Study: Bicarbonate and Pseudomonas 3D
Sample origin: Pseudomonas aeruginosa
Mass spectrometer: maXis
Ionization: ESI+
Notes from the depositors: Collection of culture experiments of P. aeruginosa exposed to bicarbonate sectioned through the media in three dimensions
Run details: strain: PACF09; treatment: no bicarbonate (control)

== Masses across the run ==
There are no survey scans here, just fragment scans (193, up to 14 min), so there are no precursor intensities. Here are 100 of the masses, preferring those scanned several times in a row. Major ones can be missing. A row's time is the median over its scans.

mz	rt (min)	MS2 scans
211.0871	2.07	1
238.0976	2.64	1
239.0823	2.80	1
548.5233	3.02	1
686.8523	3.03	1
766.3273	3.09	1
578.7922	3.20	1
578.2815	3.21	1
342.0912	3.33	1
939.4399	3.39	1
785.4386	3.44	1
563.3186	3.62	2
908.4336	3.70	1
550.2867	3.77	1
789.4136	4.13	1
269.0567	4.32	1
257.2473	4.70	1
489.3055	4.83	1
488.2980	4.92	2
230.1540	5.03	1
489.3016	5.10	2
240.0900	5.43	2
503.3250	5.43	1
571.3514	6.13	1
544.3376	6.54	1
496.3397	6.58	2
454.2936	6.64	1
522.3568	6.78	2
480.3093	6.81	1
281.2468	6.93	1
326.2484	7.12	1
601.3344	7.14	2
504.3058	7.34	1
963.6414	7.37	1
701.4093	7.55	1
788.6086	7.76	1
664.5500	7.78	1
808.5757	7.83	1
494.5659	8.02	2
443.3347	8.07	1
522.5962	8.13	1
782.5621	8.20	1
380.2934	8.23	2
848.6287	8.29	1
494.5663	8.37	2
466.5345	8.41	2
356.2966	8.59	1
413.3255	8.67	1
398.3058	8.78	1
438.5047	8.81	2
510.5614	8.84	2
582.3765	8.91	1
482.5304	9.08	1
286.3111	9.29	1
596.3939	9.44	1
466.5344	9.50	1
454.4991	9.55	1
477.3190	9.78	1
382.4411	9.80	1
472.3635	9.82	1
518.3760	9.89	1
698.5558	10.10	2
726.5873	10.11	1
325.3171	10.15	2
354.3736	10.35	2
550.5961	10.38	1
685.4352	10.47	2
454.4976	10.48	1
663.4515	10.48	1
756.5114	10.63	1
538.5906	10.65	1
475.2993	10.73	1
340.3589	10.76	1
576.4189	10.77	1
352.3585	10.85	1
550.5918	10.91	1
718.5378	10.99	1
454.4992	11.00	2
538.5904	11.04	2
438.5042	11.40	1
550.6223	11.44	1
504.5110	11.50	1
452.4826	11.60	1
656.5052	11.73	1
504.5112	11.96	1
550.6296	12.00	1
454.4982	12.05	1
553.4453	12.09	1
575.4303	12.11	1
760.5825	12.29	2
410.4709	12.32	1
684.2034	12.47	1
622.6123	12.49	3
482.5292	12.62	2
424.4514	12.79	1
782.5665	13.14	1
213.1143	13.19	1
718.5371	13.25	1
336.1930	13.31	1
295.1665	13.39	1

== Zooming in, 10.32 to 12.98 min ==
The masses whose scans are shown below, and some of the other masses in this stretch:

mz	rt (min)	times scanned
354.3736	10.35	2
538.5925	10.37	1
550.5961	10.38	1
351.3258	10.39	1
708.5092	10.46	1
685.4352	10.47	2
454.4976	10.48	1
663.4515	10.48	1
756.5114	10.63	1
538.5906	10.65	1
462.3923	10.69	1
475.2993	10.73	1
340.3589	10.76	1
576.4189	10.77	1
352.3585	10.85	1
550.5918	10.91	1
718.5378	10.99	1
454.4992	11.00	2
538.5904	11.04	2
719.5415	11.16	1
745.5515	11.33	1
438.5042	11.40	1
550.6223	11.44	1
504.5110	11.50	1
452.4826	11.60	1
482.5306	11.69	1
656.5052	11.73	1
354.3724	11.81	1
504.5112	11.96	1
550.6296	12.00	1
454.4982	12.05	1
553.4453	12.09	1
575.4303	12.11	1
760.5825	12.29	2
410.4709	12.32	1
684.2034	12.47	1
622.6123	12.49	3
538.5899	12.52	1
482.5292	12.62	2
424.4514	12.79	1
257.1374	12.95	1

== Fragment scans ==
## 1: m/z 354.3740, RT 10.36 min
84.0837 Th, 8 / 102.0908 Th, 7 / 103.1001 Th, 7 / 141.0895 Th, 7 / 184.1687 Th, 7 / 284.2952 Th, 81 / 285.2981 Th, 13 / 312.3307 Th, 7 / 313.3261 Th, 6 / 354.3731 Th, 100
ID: C23H48NO+; most likely C23H47NO as [M+H]+. No structure assigned. Confidence 0.80. Likely class: Fatty Acyls.
Peak formulas, by exact mass:
  102.0908: C5H12NO+
  184.1687: C11H22NO+
  284.2952: C18H38NO+ (loss of C5H10)
  354.3731: C23H48NO+ precursor
Possible structures for C23H47NO [M+H]+ (probability):
  amylamine-C18:0, CCCCCCCCCCCCCCCCCC(=O)NCCCCC: 9%
  N-(3-methylbutyl)octadecanamide, CCCCCCCCCCCCCCCCCC(=O)NCCC(C)C: 7%
  something else: 84%

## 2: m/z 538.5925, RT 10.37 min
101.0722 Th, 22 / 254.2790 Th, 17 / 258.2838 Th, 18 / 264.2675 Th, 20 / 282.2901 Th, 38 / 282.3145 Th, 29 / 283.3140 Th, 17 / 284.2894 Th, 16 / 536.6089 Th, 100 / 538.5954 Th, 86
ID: Ion formula probably C36H76NO+. A better scan would help confirm this. Some main peaks are unassigned, so the spectrum may be mixed.

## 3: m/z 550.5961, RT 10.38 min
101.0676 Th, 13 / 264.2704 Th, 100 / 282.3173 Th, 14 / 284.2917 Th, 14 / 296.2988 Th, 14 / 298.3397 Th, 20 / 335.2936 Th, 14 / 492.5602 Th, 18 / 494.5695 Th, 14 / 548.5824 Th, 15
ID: No confident formula. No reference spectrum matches.

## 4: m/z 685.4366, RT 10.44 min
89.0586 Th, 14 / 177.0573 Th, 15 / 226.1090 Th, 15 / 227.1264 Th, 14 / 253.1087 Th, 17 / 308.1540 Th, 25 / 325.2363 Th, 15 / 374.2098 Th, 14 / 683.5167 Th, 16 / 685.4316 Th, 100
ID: Composition C42H63NaO4P+; not identified further. This ion alone may not settle the call.

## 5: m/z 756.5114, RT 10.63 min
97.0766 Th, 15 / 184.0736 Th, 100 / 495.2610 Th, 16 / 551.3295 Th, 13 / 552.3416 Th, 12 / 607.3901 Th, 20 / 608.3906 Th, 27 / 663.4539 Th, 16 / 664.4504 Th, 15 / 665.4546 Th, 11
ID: Low-mass fragments fit 97.0766 C5H9N2+. No confident formula. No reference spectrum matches.

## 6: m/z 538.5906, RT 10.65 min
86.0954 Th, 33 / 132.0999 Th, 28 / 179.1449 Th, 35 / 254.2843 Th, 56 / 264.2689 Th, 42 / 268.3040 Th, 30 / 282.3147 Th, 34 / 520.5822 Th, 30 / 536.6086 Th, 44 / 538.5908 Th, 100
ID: Ion formula probably C36H76NO+. A better scan would help confirm this.

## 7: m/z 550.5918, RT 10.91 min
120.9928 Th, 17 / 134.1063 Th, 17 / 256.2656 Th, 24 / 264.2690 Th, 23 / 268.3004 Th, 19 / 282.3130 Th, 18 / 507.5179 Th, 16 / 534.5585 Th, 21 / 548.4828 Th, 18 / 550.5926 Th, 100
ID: Ion formula probably C37H76NO+. Some main peaks are unassigned, so the spectrum may be mixed.

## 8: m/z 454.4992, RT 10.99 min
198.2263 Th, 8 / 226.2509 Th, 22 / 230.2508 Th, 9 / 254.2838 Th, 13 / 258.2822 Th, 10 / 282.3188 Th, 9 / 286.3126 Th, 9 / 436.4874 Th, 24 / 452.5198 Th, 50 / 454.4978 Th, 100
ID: Ion formula probably C30H64NO+. A better scan would help confirm this.

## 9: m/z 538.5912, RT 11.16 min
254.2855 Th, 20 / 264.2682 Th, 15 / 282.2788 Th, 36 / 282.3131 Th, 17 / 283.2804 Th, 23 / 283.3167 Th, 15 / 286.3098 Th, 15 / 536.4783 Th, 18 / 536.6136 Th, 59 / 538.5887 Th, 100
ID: Ion formula probably C36H76NO+. A better scan would help confirm this.

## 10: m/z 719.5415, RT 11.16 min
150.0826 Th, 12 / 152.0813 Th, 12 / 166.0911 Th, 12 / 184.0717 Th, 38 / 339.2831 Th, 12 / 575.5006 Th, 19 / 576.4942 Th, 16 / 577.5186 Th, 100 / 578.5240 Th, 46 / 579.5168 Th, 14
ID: Ion formula probably C39H77NO8P+. What was isolated is the M+1 isotope of that ion. Confidence 0.78.

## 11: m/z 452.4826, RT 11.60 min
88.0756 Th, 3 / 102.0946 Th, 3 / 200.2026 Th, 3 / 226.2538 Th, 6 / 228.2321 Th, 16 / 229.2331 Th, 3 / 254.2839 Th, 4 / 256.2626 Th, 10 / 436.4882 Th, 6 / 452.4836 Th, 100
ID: C30H62NO+; most likely C30H61NO as [M+H]+. No structure assigned. Confidence 0.81.
Peak formulas, by exact mass:
  88.0756: C4H10NO+
  226.2538: C15H32N+
  228.2321: C14H30NO+
  254.2839: C17H36N+
  256.2626: C16H34NO+
  452.4836: C30H62NO+ precursor
Possible structures for C30H61NO [M+H]+ (probability):
  N-tetradecylhexadecanamide, CCCCCCCCCCCCCCCC(=O)NCCCCCCCCCCCCCC: 33%
  N-hexadecyltetradecanamide, CCCCCCCCCCCCCCCCNC(=O)CCCCCCCCCCCCC: 14%
  N-dodecyloctadecanamide, CCCCCCCCCCCCCCCCCC(=O)NCCCCCCCCCCCC: 11%
  N-octadecyldodecanamide, CCCCCCCCCCCCCCCCCCNC(=O)CCCCCCCCCCC: 9%
  something else: 33%

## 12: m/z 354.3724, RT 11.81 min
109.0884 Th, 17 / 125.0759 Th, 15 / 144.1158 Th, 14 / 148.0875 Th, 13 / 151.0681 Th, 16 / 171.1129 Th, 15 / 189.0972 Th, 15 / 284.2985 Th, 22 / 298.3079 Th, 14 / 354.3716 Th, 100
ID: Precursor loses C4H8 to 298.3079. No confident formula. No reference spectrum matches.

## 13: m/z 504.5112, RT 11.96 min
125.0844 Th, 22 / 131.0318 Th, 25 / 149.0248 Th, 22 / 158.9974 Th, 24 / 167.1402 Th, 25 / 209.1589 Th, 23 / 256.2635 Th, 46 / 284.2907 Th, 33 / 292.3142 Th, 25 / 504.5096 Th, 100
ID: Ion formula probably C32H67NNaO+. This ion alone may not settle the call. Some main peaks are unassigned, so the spectrum may be mixed.

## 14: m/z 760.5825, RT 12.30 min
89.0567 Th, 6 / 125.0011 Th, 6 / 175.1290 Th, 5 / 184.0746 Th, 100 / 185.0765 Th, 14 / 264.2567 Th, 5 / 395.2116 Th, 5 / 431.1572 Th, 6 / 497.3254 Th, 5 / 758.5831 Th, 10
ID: Lipid: PC 34:1 (C42H82NO8P, [M+H]+). Only the total of carbons and double bonds is known.
Peak formulas, by exact mass:
  184.0746: C12H10NO+
  497.3254: C24H50O8P+

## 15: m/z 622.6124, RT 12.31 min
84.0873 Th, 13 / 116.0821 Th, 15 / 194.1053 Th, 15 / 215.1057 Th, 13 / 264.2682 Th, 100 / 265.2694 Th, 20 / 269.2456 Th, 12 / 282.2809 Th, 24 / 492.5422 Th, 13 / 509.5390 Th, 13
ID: [M+H]+ of Cer 18:1;O2/22:0, C40H79NO3 (rule-based lipid annotation). Double-bond positions are not determined.
Peak formulas, by exact mass:
  264.2682: C18H34N+
  269.2456: C17H33O2+
  282.2809: C18H36NO+

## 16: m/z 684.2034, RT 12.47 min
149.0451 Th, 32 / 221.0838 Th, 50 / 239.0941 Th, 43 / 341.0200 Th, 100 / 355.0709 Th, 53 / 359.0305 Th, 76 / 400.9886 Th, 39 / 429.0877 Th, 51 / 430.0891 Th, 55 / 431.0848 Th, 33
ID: Reads as siloxane background ion. Confidence 0.95.

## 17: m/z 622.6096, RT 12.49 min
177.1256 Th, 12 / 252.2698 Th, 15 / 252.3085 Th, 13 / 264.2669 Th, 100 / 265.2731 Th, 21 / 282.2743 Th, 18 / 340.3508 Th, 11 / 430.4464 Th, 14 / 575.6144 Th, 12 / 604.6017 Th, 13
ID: C40H80NO3+; most likely C40H79NO3 as [M+H]+. No structure assigned.

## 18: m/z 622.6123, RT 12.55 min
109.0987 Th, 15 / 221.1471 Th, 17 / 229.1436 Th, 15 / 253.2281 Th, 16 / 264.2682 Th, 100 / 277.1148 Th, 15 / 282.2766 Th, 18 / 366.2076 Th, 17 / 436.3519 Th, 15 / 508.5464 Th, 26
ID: The fragments point to ceramide: Cer 18:1;O2/22:0, C40H79NO3, [M+H]+. Double-bond positions are not determined.
Peak formulas, by exact mass:
  264.2682: C18H34N+
  282.2766: C18H36NO+
  508.5464: C34H70NO+

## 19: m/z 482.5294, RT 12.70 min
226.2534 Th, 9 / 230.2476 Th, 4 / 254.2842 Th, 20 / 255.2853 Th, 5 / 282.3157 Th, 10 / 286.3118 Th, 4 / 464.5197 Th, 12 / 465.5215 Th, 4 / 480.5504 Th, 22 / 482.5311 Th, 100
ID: C32H68NO+; most likely C32H67NO as [M+H]+. No structure assigned. Confidence 0.83.
Peak formulas, by exact mass:
  226.2534: C15H32N+
  230.2476: C14H32NO+
  254.2842: C17H36N+
  282.3157: C19H40N+
  286.3118: C18H40NO+
  464.5197: C32H66N+ (loss of H2O)
  482.5311: C32H68NO+ precursor
Possible structures for C32H67NO [M+H]+ (probability):
  N-hexadecylhexadecan-1-amine oxide, CCCCCCCCCCCCCCCC[NH+]([O-])CCCCCCCCCCCCCCCC: 26%
  CCCCCCCCCCCCCCCCCC[NH+]([O-])CCCCCCCCCCCCCC (in silico): 5%
  something else: 69%

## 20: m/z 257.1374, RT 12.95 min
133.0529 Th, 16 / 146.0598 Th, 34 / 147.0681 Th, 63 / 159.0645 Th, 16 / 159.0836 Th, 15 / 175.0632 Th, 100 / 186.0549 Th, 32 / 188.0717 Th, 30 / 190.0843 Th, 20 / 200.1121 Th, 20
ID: No confident formula. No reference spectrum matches.

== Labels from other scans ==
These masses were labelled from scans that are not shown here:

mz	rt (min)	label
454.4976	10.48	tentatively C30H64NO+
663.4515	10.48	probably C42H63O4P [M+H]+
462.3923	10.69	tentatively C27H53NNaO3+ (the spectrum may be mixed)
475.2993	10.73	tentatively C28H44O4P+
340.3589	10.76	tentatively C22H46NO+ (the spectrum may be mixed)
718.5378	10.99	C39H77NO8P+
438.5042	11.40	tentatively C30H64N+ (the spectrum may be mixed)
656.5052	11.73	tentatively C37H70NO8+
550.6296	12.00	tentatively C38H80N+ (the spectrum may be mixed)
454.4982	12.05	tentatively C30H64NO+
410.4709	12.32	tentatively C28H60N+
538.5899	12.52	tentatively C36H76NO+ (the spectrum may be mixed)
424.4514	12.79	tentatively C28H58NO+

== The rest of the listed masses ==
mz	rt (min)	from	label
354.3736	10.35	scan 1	probably C23H47NO [M+H]+
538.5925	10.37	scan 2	tentatively C36H76NO+ (the spectrum may be mixed)
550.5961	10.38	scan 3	no label
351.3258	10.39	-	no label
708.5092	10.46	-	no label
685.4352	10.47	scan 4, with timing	probably [M+Na]+ of the molecule that gives 663.4515 (C42H63O4P)
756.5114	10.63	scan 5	no label
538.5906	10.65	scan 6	tentatively C36H76NO+
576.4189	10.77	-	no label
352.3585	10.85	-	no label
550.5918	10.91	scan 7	tentatively C37H76NO+ (the spectrum may be mixed)
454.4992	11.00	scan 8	tentatively C30H64NO+
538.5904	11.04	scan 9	tentatively C36H76NO+
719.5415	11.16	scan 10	perhaps an isotope peak of C39H77NO8P+
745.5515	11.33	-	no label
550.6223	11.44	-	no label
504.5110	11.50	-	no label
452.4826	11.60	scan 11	probably C30H61NO [M+H]+
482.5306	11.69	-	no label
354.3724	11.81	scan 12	no label
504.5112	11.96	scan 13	tentatively C32H67NNaO+ (the spectrum may be mixed)
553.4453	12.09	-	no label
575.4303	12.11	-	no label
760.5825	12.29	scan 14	PC 34:1, C42H82NO8P [M+H]+
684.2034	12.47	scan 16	probably a siloxane background ion
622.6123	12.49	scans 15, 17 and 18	Cer 18:1;O2/22:0, C40H79NO3 [M+H]+
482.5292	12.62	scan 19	probably C32H67NO [M+H]+
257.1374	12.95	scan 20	no label

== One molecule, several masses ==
- At 10.48 min, 2 masses probably come from one molecule, C42H63O4P: 663.4515 [M+H]+ and 685.4352 [M+Na]+.